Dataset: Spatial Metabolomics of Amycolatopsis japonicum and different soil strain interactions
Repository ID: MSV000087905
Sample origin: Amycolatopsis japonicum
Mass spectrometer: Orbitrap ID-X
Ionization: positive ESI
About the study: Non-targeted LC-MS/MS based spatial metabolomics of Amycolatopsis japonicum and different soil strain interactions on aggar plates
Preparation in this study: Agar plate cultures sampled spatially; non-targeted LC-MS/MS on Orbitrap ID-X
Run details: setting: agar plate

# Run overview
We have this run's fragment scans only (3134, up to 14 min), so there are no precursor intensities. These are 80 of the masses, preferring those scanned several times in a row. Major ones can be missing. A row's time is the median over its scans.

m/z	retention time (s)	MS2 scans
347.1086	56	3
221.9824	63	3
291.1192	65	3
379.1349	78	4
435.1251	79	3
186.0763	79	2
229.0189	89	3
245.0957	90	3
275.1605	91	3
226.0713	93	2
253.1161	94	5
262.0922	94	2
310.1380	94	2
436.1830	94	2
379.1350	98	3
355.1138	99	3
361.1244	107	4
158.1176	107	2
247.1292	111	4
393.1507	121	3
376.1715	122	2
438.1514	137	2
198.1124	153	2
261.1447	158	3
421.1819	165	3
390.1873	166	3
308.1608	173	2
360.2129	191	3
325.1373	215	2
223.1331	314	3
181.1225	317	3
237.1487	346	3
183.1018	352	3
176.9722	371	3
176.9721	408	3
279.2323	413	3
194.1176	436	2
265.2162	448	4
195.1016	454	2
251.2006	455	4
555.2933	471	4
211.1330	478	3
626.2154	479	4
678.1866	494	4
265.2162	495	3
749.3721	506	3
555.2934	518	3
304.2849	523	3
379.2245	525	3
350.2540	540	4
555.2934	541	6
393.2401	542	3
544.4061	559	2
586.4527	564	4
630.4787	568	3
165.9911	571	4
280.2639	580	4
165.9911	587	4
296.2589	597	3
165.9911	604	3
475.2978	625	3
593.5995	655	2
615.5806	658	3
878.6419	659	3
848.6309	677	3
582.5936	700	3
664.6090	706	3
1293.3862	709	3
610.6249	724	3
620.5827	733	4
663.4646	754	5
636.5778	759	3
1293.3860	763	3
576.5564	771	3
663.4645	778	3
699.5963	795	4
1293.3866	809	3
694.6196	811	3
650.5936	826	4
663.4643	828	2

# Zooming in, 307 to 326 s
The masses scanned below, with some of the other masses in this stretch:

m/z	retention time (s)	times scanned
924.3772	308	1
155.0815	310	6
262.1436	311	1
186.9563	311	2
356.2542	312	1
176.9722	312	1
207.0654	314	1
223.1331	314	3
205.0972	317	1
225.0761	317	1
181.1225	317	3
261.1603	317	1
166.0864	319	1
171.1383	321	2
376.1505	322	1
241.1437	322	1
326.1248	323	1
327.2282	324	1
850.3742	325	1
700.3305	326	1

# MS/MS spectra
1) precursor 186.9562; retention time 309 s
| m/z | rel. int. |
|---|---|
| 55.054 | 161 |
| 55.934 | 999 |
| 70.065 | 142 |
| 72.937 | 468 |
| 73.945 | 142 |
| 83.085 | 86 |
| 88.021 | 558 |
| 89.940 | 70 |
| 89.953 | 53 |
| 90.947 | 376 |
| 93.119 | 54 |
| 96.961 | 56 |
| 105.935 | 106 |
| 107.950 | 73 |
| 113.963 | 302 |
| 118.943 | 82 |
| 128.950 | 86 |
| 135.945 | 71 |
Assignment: Likely inorganic or metal-containing ion.

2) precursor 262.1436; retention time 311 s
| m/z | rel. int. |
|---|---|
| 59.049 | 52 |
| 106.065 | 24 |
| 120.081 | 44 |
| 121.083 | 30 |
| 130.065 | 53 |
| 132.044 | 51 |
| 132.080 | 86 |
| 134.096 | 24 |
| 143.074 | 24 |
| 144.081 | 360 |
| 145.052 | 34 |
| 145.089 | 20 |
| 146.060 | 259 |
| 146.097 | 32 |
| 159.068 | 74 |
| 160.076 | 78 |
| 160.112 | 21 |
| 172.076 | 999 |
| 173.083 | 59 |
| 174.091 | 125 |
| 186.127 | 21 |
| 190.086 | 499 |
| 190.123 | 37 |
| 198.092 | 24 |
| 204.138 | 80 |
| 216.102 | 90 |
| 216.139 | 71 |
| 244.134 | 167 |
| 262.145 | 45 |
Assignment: Likely formula C15H19NO3 ([M+H]+, ion C15H20NO3+).
Assigned peaks:
59.049 C3H7O+
120.081 C8H10N+
130.065 C9H8N+
132.044 C8H6NO+
132.080 C9H10N+
144.081 C10H10N+
146.060 C9H8NO+
160.076 C10H10NO+
172.076 C11H10NO+ (loss of C4H10O2)
174.091 C11H12NO+ (loss of C4H8O2)
190.086 C11H12NO2+ (loss of C4H8O)
204.138 C13H18NO+ (loss of C2H2O2)
216.102 C13H14NO2+ (loss of C2H6O)
216.139 C14H18NO+ (loss of CH2O2)
244.134 C15H18NO2+ (loss of H2O)
262.145 C15H20NO3+ (precursor)

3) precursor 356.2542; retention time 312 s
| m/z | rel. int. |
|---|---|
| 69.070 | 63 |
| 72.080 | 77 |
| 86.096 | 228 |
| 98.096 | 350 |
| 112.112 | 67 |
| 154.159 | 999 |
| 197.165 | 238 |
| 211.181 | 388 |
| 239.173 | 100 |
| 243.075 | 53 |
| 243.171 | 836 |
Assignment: Likely formula C18H33N3O4 ([M+H]+, ion C18H34N3O4+).
Assigned peaks:
69.070 C5H9+
72.080 C4H10N+
86.096 C5H12N+
98.096 C6H12N+
112.112 C7H14N+
154.159 C10H20N+
197.165 C11H21N2O+
211.181 C12H23N2O+
243.171 C12H23N2O3+

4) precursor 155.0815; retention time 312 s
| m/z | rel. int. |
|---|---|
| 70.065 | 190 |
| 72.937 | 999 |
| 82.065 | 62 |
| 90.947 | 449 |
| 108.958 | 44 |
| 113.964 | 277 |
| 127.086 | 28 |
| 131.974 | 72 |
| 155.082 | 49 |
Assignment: Tentative composition C7H11N2O2+. Some main peaks are unassigned, so the spectrum may be mixed.

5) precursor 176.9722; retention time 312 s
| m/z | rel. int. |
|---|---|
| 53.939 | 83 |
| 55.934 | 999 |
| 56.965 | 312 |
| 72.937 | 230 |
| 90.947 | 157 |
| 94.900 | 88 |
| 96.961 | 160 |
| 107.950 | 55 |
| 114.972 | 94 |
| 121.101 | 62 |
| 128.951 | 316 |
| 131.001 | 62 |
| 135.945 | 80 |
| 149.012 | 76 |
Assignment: Likely inorganic or metal-containing ion.

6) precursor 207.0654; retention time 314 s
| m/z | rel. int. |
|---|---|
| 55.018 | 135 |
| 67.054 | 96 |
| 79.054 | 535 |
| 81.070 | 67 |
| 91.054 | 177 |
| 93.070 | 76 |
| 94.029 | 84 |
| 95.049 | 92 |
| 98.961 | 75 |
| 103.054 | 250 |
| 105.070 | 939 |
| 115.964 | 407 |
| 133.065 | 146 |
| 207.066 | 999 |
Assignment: Composition C11H11O4+; not identified further.
Assigned peaks:
55.018 C3H3O+
67.054 C5H7+
79.054 C6H7+
91.054 C7H7+
93.070 C7H9+
95.049 C6H7O+
103.054 C8H7+
105.070 C8H9+
133.065 C9H9O+ (loss of C2H2O3)
207.066 C11H11O4+ (precursor)

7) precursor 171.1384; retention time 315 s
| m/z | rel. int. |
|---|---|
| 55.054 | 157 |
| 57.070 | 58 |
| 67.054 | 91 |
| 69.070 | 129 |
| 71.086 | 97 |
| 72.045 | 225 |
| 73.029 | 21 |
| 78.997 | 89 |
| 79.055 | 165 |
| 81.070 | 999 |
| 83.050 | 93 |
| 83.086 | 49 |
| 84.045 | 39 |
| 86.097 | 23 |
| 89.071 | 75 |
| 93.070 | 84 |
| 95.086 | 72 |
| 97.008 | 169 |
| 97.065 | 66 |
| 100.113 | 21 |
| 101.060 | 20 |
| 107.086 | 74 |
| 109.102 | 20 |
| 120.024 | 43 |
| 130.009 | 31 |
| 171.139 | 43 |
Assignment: Likely formula C10H18O2 ([M+H]+, ion C10H19O2+).
Assigned peaks:
55.054 C4H7+
57.070 C4H9+
67.054 C5H7+
69.070 C5H9+
71.086 C5H11+
79.055 C6H7+
81.070 C6H9+ (loss of C4H10O2)
83.050 C5H7O+ (loss of C5H12O)
83.086 C6H11+ (loss of C4H8O2)
93.070 C7H9+
95.086 C7H11+ (loss of C3H8O2)
97.065 C6H9O+ (loss of C4H10O)
107.086 C8H11+
171.139 C10H19O2+ (precursor)

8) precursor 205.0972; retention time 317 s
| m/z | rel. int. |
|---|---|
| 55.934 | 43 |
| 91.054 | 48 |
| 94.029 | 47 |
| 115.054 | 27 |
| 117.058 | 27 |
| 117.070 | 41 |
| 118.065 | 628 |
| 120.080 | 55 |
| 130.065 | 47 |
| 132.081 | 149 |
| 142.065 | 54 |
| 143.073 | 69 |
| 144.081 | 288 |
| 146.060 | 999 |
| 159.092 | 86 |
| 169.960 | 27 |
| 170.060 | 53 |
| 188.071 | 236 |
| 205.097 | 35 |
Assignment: Likely formula C11H12N2O2 ([M+H]+, ion C11H13N2O2+).
Assigned peaks:
91.054 C7H7+
94.029 C5H4NO+
117.070 C9H9+ (loss of C2H4N2O2)
118.065 C8H8N+ (loss of C3H5NO2)
120.080 C8H10N+ (loss of C3H3NO2)
130.065 C9H8N+ (loss of C2H5NO2)
132.081 C9H10N+ (loss of C2H3NO2)
142.065 C10H8N+ (loss of CH5NO2)
144.081 C10H10N+ (loss of CH3NO2)
146.060 C9H8NO+ (loss of C2H5NO)
159.092 C10H11N2+ (loss of CH2O2)
170.060 C11H8NO+ (loss of H2O + NH3)
188.071 C11H10NO2+ (loss of NH3)
205.097 C11H13N2O2+ (precursor)

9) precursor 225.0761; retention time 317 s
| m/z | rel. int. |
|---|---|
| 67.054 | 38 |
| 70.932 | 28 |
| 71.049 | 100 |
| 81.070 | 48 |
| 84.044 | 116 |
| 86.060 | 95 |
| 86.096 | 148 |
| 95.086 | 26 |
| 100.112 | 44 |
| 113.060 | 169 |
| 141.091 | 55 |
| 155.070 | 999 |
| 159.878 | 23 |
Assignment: Small ions: 155.070 C8H11O3+, 113.060 C6H9O2+, 86.060 C4H8NO+, 84.044 C4H6NO+, 71.049 C4H7O+.

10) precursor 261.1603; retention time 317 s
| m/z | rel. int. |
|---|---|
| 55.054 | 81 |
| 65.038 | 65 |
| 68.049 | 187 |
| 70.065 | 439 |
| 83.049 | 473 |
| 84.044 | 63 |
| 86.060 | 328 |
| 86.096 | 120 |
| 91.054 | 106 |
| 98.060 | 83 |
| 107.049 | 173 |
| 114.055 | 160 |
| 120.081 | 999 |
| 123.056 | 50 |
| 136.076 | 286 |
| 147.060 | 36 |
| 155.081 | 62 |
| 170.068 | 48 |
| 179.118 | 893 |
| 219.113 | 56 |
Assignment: Tentative composition C15H21N2O2+.
Assigned peaks:
55.054 C4H7+
65.038 C5H5+
68.049 C4H6N+
70.065 C4H8N+
83.049 C5H7O+
84.044 C4H6NO+
86.060 C4H8NO+
86.096 C5H12N+
91.054 C7H7+
98.060 C5H8NO+
107.049 C7H7O+
114.055 C5H8NO2+
120.081 C8H10N+
123.056 C6H7N2O+
136.076 C8H10NO+
155.081 C7H11N2O2+
179.118 C10H15N2O+ (loss of C5H6O)
219.113 C12H15N2O2+ (loss of C3H6)

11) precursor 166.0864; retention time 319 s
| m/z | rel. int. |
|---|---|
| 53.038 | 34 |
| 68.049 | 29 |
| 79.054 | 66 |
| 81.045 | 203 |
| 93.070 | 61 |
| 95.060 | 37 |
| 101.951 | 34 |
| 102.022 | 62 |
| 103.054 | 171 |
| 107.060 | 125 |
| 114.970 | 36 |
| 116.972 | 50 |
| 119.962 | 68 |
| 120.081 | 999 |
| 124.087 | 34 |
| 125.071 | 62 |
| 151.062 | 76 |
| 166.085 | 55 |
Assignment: Likely formula C9H11NO2 ([M+H]+, ion C9H12NO2+).
Chance of each structure for C9H11NO2 [M+H]+:
0.18 Phenylalanine, NC(Cc1ccccc1)C(=O)O
0.82 none of these
Assigned peaks:
79.054 C6H7+ (loss of C3H5NO2)
93.070 C7H9+ (loss of C2H3NO2)
103.054 C8H7+ (loss of CH5NO2)
120.081 C8H10N+ (loss of CH2O2)
166.085 C9H12NO2+ (precursor)

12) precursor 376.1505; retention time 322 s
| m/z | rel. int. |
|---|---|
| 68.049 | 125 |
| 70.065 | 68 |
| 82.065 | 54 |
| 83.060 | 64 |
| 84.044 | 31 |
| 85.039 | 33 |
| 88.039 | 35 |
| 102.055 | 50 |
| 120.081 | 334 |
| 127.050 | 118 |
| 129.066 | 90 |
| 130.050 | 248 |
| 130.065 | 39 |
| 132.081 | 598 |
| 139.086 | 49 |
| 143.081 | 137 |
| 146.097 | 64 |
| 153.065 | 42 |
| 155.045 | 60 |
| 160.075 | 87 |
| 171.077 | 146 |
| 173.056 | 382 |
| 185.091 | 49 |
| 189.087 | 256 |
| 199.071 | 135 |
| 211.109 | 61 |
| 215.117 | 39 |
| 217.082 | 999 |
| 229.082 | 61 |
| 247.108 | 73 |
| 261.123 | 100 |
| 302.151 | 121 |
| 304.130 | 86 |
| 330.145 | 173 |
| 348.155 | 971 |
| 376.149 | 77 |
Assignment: Likely formula C18H21N3O6 ([M+H]+, ion C18H22N3O6+). This scan alone may not settle the call.
Assigned peaks:
68.049 C4H6N+
70.065 C4H8N+
82.065 C5H8N+
83.060 C4H7N2+
102.055 C4H8NO2+
120.081 C8H10N+
127.050 C5H7N2O2+
129.066 C5H9N2O2+
130.050 C5H8NO3+
132.081 C9H10N+
139.086 C7H11N2O+
143.081 C6H11N2O2+
146.097 C10H12N+
153.065 C7H9N2O2+
155.045 C6H7N2O3+
160.075 C10H10NO+
171.077 C7H11N2O3+
173.056 C6H9N2O4+
185.091 C8H13N2O3+
189.087 C7H13N2O4+
199.071 C8H11N2O4+
211.109 C10H15N2O3+
217.082 C8H13N2O5+
229.082 C9H13N2O5+
247.108 C13H15N2O3+
261.123 C14H17N2O3+
330.145 C17H20N3O4+ (loss of CH2O2)
348.155 C17H22N3O5+ (loss of CO)
376.149 C18H22N3O6+ (precursor)

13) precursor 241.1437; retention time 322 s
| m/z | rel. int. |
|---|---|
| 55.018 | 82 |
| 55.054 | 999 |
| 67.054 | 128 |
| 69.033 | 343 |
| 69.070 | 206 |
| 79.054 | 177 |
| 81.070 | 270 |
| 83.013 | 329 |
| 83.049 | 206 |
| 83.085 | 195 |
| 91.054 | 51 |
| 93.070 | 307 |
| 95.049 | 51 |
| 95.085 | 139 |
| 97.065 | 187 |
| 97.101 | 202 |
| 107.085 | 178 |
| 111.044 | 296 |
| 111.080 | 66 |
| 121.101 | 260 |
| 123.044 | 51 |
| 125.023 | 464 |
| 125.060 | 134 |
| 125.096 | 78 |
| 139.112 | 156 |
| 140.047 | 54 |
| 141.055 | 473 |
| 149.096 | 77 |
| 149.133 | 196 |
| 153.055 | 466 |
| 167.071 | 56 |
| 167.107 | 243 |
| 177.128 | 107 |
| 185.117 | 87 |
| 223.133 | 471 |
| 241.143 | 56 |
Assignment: Likely formula C13H20O4 ([M+H]+, ion C13H21O4+).
Chance of each structure for C13H20O4 [M+H]+:
0.11 Violapyrone L, Cc1c(O)cc(CCCC(O)C(C)C)oc1=O
0.04 Violapyrone F, Cc1c(O)cc(CCCCC(C)(C)O)oc1=O
0.85 none of these
Assigned peaks:
55.018 C3H3O+
55.054 C4H7+
67.054 C5H7+
69.033 C4H5O+
69.070 C5H9+
79.054 C6H7+
81.070 C6H9+
83.013 C4H3O2+
83.049 C5H7O+
83.085 C6H11+
91.054 C7H7+
93.070 C7H9+
95.049 C6H7O+
95.085 C7H11+
97.065 C6H9O+
97.101 C7H13+
107.085 C8H11+
111.044 C6H7O2+
111.080 C7H11O+
121.101 C9H13+
123.044 C7H7O2+
125.023 C6H5O3+
125.060 C7H9O2+
125.096 C8H13O+
139.112 C9H15O+
141.055 C7H9O3+
149.096 C10H13O+ (loss of C3H8O3)
149.133 C11H17+ (loss of C2H4O4)
153.055 C8H9O3+ (loss of C5H12O)
167.071 C9H11O3+ (loss of C4H10O)
167.107 C10H15O2+ (loss of C3H6O2)
177.128 C12H17O+ (loss of CH2O2 + H2O)
185.117 C10H17O3+ (loss of C3H4O)
223.133 C13H19O3+ (loss of H2O)
241.143 C13H21O4+ (precursor)

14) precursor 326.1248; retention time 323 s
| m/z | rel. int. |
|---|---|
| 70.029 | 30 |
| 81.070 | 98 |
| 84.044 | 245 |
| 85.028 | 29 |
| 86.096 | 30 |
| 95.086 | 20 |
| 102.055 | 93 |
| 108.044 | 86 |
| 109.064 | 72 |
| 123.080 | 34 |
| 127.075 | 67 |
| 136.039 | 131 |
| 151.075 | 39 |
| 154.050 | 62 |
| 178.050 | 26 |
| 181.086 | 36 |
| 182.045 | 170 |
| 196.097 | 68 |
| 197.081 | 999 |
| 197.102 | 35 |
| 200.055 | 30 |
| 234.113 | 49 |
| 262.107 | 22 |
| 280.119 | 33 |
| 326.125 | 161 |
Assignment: Likely formula C15H19NO7 ([M+H]+, ion C15H20NO7+).
Assigned peaks:
81.070 C6H9+
84.044 C4H6NO+
102.055 C4H8NO2+
108.044 C6H6NO+
109.064 C7H9O+
127.075 C7H11O2+
136.039 C7H6NO2+
154.050 C7H8NO3+
182.045 C8H8NO4+
196.097 C10H14NO3+
197.081 C10H13O4+
234.113 C13H16NO3+ (loss of C2H4O4)
326.125 C15H20NO7+ (precursor)

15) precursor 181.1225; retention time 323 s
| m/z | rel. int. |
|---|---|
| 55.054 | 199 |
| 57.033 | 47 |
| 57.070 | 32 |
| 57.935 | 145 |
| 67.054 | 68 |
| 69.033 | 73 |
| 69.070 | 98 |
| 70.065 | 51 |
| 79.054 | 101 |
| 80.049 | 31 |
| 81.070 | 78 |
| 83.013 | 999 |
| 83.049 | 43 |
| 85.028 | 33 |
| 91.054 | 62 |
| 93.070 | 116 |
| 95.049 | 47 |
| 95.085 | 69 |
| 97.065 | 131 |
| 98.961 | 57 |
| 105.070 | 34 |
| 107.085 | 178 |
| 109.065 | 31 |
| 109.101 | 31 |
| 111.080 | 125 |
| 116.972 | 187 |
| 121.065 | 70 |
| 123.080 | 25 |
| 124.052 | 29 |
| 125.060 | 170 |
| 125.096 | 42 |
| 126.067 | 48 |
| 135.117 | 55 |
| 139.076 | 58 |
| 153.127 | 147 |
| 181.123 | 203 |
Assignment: Composition C11H17O2+; not identified further.
Assigned peaks:
55.054 C4H7+
57.033 C3H5O+
67.054 C5H7+
69.033 C4H5O+
69.070 C5H9+
79.054 C6H7+
81.070 C6H9+
83.013 C4H3O2+ (loss of C7H14)
83.049 C5H7O+ (loss of C6H10O)
91.054 C7H7+ (loss of C4H10O2)
93.070 C7H9+ (loss of C4H8O2)
95.049 C6H7O+ (loss of C5H10O)
95.085 C7H11+ (loss of C4H6O2)
97.065 C6H9O+ (loss of C5H8O)
107.085 C8H11+ (loss of C3H6O2)
111.080 C7H11O+ (loss of C4H6O)
121.065 C8H9O+ (loss of C3H8O)
125.060 C7H9O2+ (loss of C4H8)
125.096 C8H13O+ (loss of C3H4O)
135.117 C10H15+ (loss of CH2O2)
139.076 C8H11O2+ (loss of C3H6)
153.127 C10H17O+ (loss of CO)
181.123 C11H17O2+ (precursor)

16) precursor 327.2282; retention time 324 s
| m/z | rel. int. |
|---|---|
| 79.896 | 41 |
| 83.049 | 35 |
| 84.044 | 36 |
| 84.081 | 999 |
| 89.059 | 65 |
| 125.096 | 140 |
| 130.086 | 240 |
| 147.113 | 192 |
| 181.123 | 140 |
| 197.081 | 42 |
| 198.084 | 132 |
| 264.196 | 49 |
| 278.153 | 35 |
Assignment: Composition C17H31N2O4+; not identified further.
Assigned peaks:
84.081 C5H10N+
125.096 C8H13O+
130.086 C6H12NO2+
147.113 C6H15N2O2+
181.123 C11H17O2+
197.081 C10H13O4+
264.196 C16H26NO2+ (loss of CH5NO2)

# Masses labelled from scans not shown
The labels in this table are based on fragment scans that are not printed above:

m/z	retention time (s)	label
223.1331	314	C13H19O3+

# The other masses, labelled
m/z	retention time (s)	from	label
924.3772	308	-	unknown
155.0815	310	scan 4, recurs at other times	tentatively C7H11N2O2+ (the spectrum may be mixed) (perhaps background, or a peak's tail)
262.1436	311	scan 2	probably C15H19NO3 [M+H]+
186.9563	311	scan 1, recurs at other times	probably an inorganic or metal-containing ion (perhaps background, or a peak's tail)
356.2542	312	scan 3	probably C18H33N3O4 [M+H]+
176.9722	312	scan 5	probably an inorganic or metal-containing ion
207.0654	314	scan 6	C11H11O4+
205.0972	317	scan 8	probably C11H12N2O2 [M+H]+
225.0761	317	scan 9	unknown
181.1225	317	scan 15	C11H17O2+
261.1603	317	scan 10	tentatively C15H21N2O2+
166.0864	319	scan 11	probably C9H11NO2 [M+H]+
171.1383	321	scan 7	probably C10H18O2 [M+H]+
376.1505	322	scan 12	probably C18H21N3O6 [M+H]+
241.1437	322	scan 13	probably C13H20O4 [M+H]+
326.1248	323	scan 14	probably C15H19NO7 [M+H]+
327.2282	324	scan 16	C17H31N2O4+
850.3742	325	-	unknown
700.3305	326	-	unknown